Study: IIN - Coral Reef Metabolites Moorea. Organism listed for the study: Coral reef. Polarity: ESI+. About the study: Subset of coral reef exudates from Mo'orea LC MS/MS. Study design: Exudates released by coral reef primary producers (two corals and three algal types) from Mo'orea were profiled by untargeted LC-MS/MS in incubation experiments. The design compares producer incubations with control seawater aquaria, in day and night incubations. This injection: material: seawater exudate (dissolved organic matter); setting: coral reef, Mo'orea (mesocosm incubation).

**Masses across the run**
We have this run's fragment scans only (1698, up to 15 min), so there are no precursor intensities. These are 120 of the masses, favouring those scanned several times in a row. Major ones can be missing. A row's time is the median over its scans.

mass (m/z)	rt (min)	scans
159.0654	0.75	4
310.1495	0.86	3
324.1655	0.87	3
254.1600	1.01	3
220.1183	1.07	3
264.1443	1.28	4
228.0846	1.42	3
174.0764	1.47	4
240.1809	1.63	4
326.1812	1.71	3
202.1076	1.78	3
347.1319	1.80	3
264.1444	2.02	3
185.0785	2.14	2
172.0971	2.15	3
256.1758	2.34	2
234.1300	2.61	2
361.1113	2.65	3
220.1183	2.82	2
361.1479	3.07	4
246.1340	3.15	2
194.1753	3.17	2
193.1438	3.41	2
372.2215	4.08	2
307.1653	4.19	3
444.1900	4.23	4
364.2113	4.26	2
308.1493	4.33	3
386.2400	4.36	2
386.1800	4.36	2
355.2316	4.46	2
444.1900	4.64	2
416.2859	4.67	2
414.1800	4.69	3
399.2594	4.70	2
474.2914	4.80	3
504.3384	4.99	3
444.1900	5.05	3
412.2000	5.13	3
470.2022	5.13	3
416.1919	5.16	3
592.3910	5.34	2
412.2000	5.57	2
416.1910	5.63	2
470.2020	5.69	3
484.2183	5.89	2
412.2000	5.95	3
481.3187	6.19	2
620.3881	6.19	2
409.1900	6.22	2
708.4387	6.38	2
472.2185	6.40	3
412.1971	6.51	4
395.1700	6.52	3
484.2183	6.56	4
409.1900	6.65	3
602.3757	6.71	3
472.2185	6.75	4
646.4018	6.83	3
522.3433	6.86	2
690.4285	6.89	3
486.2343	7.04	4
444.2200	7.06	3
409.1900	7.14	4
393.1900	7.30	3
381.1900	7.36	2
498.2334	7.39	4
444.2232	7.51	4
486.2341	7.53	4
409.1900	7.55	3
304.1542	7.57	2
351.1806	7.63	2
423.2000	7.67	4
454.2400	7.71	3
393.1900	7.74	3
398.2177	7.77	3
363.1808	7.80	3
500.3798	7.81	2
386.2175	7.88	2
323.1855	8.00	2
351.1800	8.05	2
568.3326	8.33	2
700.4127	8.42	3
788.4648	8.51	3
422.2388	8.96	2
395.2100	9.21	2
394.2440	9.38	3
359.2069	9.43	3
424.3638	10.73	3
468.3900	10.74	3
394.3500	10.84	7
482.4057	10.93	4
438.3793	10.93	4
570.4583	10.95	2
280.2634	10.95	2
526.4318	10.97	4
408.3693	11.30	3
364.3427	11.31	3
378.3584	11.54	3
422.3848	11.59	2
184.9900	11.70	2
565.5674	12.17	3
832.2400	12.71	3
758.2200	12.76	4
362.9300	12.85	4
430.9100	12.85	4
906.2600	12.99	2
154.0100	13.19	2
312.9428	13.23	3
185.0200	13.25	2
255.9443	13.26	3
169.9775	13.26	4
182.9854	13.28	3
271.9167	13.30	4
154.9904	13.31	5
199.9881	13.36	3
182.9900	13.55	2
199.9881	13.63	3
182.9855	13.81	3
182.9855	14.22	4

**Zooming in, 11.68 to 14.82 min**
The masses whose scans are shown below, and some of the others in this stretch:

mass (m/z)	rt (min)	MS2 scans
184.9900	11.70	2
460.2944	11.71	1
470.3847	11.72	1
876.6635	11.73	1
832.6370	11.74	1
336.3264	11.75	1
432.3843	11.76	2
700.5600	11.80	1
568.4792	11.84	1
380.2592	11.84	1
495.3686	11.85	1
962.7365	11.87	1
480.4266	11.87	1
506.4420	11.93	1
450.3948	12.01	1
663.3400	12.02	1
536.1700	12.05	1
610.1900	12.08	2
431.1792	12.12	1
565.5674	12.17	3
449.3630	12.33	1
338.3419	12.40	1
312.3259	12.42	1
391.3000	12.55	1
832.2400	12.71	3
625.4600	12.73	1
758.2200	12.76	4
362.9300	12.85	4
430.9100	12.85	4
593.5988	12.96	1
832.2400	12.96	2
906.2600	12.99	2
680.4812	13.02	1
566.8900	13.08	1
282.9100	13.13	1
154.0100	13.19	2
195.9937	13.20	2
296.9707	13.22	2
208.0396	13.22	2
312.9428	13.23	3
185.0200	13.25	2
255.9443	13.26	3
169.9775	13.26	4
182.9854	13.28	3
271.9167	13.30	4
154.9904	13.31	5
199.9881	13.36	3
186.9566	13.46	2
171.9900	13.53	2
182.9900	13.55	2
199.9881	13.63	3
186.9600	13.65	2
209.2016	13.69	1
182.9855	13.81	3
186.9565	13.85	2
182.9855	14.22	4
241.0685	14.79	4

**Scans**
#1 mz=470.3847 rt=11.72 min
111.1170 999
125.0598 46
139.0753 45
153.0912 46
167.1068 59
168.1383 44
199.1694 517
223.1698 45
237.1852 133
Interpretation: Ion formula C27H52NO5+; adduct and structure open. Confidence 0.97.
Fragment ions:
111.1170: C8H15+
125.0598: C7H9O2+
139.0753: C8H11O2+
153.0912: C9H13O2+
167.1068: C10H15O2+
168.1383: C10H18NO+
199.1694: C12H23O2+
223.1698: C14H23O2+
237.1852: C15H25O2+

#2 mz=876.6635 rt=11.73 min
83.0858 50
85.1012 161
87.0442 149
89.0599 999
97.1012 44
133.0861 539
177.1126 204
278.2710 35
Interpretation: Tentatively CCCCCCCCCCCCCCCCOCCOCCOCCOCCOCCOCCOCCOCCOCCOCCOCCOCCOCCOCCO or a related isomer (C44H90O15, [M+NH4]+). Confidence 0.52. Class: Organooxygen compounds.
Possible structures for C44H90O15 [M+NH4]+ (probability):
CCCCCCCCCCCCCCCCOCCOCCOCCOCCOCCOCCOCCOCCOCCOCCOCCOCCOCCOCCO 0.43
not listed 0.57
Fragment ions:
83.0858: C6H11+
85.1012: C6H13+
87.0442: C4H7O2+
89.0599: C4H9O2+
97.1012: C7H13+
133.0861: C6H13O3+
177.1126: C8H17O4+

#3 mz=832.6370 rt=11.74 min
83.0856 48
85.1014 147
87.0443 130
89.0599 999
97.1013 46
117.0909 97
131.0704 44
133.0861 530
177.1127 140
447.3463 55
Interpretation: Tentatively CCCCCCCCCCCCCCCCOCCOCCOCCOCCOCCOCCOCCOCCOCCOCCOCCOCCOCCO or a related isomer (C42H86O14, [M+NH4]+). Confidence 0.52. Class: Organooxygen compounds.
Fragment ions:
83.0856: C6H11+
85.1014: C6H13+
87.0443: C4H7O2+
89.0599: C4H9O2+
97.1013: C7H13+
117.0909: C6H13O2+
131.0704: C6H11O3+
133.0861: C6H13O3+
177.1127: C8H17O4+
447.3463: C28H47O4+

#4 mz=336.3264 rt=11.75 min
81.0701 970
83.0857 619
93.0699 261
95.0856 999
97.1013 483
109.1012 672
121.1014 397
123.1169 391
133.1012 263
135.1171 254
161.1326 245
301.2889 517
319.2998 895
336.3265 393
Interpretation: Likely formula C22H41NO ([M+H]+, ion C22H42NO+). Confidence 0.95.
Fragment ions:
81.0701: C6H9+
83.0857: C6H11+
93.0699: C7H9+
95.0856: C7H11+
97.1013: C7H13+
109.1012: C8H13+
121.1014: C9H13+
123.1169: C9H15+
133.1012: C10H13+
135.1171: C10H15+
161.1326: C12H17+
301.2889: C22H37+
319.2998: C22H39O+
336.3265: precursor

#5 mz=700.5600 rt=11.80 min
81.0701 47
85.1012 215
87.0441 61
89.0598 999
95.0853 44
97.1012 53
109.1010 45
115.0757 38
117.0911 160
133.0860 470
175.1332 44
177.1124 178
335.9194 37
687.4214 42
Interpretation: Likely formula C36H74O11 ([M+NH4]+, ion C36H78NO11+). Confidence 0.94. Class: Organooxygen compounds.
Possible structures for C36H74O11 [M+NH4]+ (probability):
CCCCCCCCCCCCCCCCOCCOCCOCCOCCOCCOCCOCCOCCOCCOCCO 0.50
not listed 0.50
Fragment ions:
81.0701: C6H9+
85.1012: C6H13+
87.0441: C4H7O2+
89.0598: C4H9O2+
95.0853: C7H11+
97.1012: C7H13+
109.1010: C8H13+
117.0911: C6H13O2+
133.0860: C6H13O3+
175.1332: C9H19O3+
177.1124: C8H17O4+

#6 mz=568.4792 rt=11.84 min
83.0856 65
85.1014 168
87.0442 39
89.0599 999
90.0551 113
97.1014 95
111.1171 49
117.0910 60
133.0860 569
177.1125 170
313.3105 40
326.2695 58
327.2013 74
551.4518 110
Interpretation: Ion formula C30H66NO8+; adduct and structure open. Confidence 1.00. Class: Organooxygen compounds.
Fragment ions:
83.0856: C6H11+
85.1014: C6H13+
97.1014: C7H13+
111.1171: C8H15+
117.0910: C6H13O2+
327.2013: C14H31O8+
551.4518: C30H63O8+

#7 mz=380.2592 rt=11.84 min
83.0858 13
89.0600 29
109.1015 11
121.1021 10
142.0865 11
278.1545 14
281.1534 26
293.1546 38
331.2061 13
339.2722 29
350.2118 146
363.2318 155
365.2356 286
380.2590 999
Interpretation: C25H34NO2+ fits the precursor's mass; [M+H]+ of C25H33NO2. Structure not assigned.
Fragment ions:
83.0858: C6H11+
278.1545: C19H20NO+
281.1534: C19H21O2+
293.1546: C20H21O2+
331.2061: C24H27O+
350.2118: C23H28NO2+
363.2318: C25H31O2+
365.2356: C24H31NO2+•
380.2590: precursor

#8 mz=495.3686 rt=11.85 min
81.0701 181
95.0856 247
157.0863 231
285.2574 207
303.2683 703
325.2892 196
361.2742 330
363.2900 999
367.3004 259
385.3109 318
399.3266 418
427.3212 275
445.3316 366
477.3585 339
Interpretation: Likely formula C29H50O6 ([M+H]+, ion C29H51O6+). Confidence 0.95.
Fragment ions:
81.0701: C6H9+
95.0856: C7H11+
157.0863: C8H13O3+
285.2574: C21H33+
303.2683: C21H35O+
361.2742: C23H37O3+
363.2900: C23H39O3+
367.3004: C26H39O+
385.3109: C26H41O2+
399.3266: C27H43O2+
427.3212: C28H43O3+
445.3316: C28H45O4+
477.3585: C29H49O5+

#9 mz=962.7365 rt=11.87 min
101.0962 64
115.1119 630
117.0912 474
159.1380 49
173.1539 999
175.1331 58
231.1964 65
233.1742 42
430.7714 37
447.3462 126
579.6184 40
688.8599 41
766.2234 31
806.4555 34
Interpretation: Tentative composition C49H104NO16+. Confidence 0.50.
Possible structures for C49H100O16 [M+NH4]+ (probability):
CCCCOCC(C)OCC(C)OCC(C)OCC(C)OCC(C)OCC(C)OCC(C)OCC(C)OCC(C)OCC(C)OCC(C)OCC(C)OCC(C)OCC(C)OCC(C)O (in silico) 0.13
not listed 0.87
Fragment ions:
101.0962: C6H13O+
115.1119: C7H15O+
117.0912: C6H13O2+
159.1380: C9H19O2+
173.1539: C10H21O2+
175.1331: C9H19O3+
231.1964: C13H27O3+
233.1742: C12H25O4+
447.3462: C28H47O4+

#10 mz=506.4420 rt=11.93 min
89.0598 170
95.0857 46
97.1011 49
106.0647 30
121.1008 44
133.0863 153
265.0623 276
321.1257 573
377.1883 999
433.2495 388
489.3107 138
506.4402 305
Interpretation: Ion formula C28H60NO6+; adduct and structure open. This ion alone may not settle the call. Much of the strong signal is not assigned to this ion.

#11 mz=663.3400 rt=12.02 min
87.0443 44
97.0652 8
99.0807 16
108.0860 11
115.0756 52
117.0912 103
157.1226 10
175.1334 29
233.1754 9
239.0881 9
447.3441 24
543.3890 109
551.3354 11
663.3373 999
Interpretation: Low-mass fragments fit 157.1226 C9H17O2+, 117.0912 C6H13O2+, 115.0756 C6H11O2+, 99.0807 C6H11O+, 97.0652 C6H9O+, 87.0443 C4H7O2+. Formula: undetermined. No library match.

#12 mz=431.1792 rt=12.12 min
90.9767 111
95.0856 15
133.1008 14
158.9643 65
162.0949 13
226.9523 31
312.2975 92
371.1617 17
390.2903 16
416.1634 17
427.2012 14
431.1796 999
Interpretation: Low-mass fragments fit 133.1008 C10H13+, 95.0856 C7H11+. Formula: undetermined. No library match.

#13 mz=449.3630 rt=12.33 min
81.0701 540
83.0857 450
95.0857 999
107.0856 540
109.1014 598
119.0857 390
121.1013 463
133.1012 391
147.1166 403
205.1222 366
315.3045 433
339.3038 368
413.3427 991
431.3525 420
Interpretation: Ion formula C28H49O4+; adduct and structure open. Confidence 0.99.
Fragment ions:
81.0701: C6H9+
83.0857: C6H11+
95.0857: C7H11+
107.0856: C8H11+
109.1014: C8H13+
119.0857: C9H11+
121.1013: C9H13+
133.1012: C10H13+
147.1166: C11H15+
205.1222: C13H17O2+
315.3045: C23H39+
339.3038: C25H39+
413.3427: C28H45O2+
431.3525: C28H47O3+

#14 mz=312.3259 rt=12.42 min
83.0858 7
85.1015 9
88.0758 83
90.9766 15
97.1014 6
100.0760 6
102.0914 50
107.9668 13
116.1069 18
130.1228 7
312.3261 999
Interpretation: Likely formula C20H41NO ([M+H]+, ion C20H42NO+). Confidence 0.99.
Possible structures for C20H41NO [M+H]+ (probability):
Icosanamide, CCCCCCCCCCCCCCCCCCCC(N)=O 0.22
N-octadecylacetamide, CCCCCCCCCCCCCCCCCCNC(C)=O 0.04
not listed 0.74
Fragment ions:
83.0858: C6H11+
85.1015: C6H13+
88.0758: C4H10NO+
97.1014: C7H13+
100.0760: C5H10NO+
102.0914: C5H12NO+
116.1069: C6H14NO+
130.1228: C7H16NO+
312.3261: precursor

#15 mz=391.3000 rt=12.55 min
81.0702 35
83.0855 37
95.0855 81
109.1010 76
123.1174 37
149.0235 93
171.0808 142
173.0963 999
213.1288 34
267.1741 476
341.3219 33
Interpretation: Ion formula C28H39O+; adduct and structure open. Confidence 0.97.
Fragment ions:
95.0855: C7H11+
109.1010: C8H13+
171.0808: C12H11O+
173.0963: C12H13O+
267.1741: C19H23O+

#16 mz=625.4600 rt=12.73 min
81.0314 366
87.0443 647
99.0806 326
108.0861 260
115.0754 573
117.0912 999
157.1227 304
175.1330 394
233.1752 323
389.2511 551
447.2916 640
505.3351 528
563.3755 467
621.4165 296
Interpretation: Low-mass fragments fit 157.1227 C9H17O2+, 117.0912 C6H13O2+, 115.0754 C6H11O2+, 99.0806 C6H11O+, 87.0443 C4H7O2+. Formula: undetermined. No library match.

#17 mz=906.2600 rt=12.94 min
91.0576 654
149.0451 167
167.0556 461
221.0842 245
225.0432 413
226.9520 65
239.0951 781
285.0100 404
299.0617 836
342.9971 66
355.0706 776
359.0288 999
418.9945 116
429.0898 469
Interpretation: Likely siloxane background ion. Confidence 0.95.

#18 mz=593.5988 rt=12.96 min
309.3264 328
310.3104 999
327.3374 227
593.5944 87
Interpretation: Likely CCCCCCCCCCCCCCCCCC(=O)NCCNC(=O)CCCCCCCCCCCCCCCCC or a close isomer (C38H76N2O2, [M+H]+). Confidence 0.75. Class: Fatty Acyls.
Fragment ions:
309.3264: C20H41N2+
310.3104: C20H40NO+
327.3374: C20H43N2O+
593.5944: precursor

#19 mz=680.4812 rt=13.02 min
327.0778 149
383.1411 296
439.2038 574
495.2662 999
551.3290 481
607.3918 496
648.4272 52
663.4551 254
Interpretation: Tris(2,4-di-tert-butylphenyl)phosphate, CC(C)(C)c1ccc(OP(=O)(Oc2ccc(C(C)(C)C)cc2C(C)(C)C)Oc2ccc(C(C)(C)C)cc2C(C)(C)C)c(C(C)(C)C)c1 or a close isomer (C42H63O4P, [M+NH4]+). Confidence 0.92.
Possible structures for C42H63O4P [M+NH4]+ (probability):
Tris(2,4-di-tert-butylphenyl)phosphate, CC(C)(C)c1ccc(OP(=O)(Oc2ccc(C(C)(C)C)cc2C(C)(C)C)Oc2ccc(C(C)(C)C)cc2C(C)(C)C)c(C(C)(C)C)c1 0.42
not listed 0.58
Fragment ions:
327.0778: C18H16O4P+
383.1411: C22H24O4P+
439.2038: C26H32O4P+
495.2662: C30H40O4P+
551.3290: C34H48O4P+
607.3918: C38H56O4P+
663.4551: C42H64O4P+

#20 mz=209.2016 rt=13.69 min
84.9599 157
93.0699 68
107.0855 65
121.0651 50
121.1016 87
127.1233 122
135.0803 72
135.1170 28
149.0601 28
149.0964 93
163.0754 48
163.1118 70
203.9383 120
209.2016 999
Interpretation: Tentative composition C13H25N2+. This spectrum alone may not be enough to confirm it.

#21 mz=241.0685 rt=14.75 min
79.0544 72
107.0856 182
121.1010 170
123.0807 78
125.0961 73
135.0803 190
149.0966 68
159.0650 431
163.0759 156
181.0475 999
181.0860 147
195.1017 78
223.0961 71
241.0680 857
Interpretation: Ion formula C9H14NaO6+; adduct and structure open. Confidence 0.99.
Possible structures for C9H14O6 [M+Na]+ (probability):
triacetin, CC(=O)OCC(COC(C)=O)OC(C)=O 0.24
not listed 0.76
Fragment ions:
79.0544: C6H7+
123.0807: C8H11O+
159.0650: C7H11O4+
181.0475: C7H10NaO4+
241.0680: precursor

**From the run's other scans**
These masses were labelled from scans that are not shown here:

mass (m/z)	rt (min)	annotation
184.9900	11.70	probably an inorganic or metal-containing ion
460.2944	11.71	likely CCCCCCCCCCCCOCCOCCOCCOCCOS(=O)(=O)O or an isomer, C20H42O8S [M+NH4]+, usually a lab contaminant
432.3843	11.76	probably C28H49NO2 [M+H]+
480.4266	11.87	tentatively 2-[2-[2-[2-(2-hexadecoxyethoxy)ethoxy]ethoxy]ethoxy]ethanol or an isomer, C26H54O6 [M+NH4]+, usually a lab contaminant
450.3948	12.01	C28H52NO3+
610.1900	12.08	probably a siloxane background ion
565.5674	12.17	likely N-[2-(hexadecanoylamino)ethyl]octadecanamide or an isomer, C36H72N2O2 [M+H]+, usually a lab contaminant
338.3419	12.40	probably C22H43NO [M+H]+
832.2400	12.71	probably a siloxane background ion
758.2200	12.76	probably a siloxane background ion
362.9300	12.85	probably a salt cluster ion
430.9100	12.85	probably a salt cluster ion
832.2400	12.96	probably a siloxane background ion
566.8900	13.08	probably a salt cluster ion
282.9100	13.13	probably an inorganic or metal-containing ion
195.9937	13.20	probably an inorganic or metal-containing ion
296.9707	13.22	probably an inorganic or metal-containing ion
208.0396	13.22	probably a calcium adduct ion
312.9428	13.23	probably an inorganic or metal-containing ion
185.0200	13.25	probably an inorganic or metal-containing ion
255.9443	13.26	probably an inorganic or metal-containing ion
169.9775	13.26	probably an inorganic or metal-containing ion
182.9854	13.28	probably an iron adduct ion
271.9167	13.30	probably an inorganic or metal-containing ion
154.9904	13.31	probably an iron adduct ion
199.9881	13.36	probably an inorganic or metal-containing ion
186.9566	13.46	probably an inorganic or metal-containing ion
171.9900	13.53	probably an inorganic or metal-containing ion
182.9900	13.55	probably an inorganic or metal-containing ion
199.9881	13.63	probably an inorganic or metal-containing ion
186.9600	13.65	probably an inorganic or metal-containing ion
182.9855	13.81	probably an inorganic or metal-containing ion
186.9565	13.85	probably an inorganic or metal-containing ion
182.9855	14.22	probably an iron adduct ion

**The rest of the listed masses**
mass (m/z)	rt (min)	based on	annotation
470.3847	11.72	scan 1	C27H52NO5+
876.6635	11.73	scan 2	tentatively CCCCCCCCCCCCCCCCOCCOCCOCCOCCOCCOCCOCCOCCOCCOCCOCCOCCOCCOCCO or an isomer, C44H90O15 [M+NH4]+, usually a lab contaminant
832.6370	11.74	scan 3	tentatively CCCCCCCCCCCCCCCCOCCOCCOCCOCCOCCOCCOCCOCCOCCOCCOCCOCCOCCO or an isomer, C42H86O14 [M+NH4]+, usually a lab contaminant
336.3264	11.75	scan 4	probably C22H41NO [M+H]+
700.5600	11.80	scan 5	probably C36H74O11 [M+NH4]+
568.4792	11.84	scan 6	C30H66NO8+, in a PEG-type series, so probably a contaminant
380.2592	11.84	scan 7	probably C25H33NO2 [M+H]+
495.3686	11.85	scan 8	probably C29H50O6 [M+H]+
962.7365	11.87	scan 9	tentatively C49H104NO16+
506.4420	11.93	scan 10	probably C28H60NO6+ (the spectrum may be mixed)
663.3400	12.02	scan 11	not assigned
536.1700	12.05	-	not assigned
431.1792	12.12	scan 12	not assigned
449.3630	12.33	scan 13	C28H49O4+
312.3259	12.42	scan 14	probably C20H41NO [M+H]+
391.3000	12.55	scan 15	C28H39O+
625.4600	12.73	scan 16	not assigned
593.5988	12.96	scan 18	likely CCCCCCCCCCCCCCCCCC(=O)NCCNC(=O)CCCCCCCCCCCCCCCCC or an isomer, C38H76N2O2 [M+H]+, usually a lab contaminant
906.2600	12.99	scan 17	probably a siloxane background ion
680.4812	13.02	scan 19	Tris(2,4-di-tert-butylphenyl)phosphate or an isomer, C42H63O4P [M+NH4]+, usually a lab contaminant
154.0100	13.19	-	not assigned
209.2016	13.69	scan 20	tentatively C13H25N2+
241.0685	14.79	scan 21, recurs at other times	C9H14NaO6+ (perhaps background, or a peak's tail)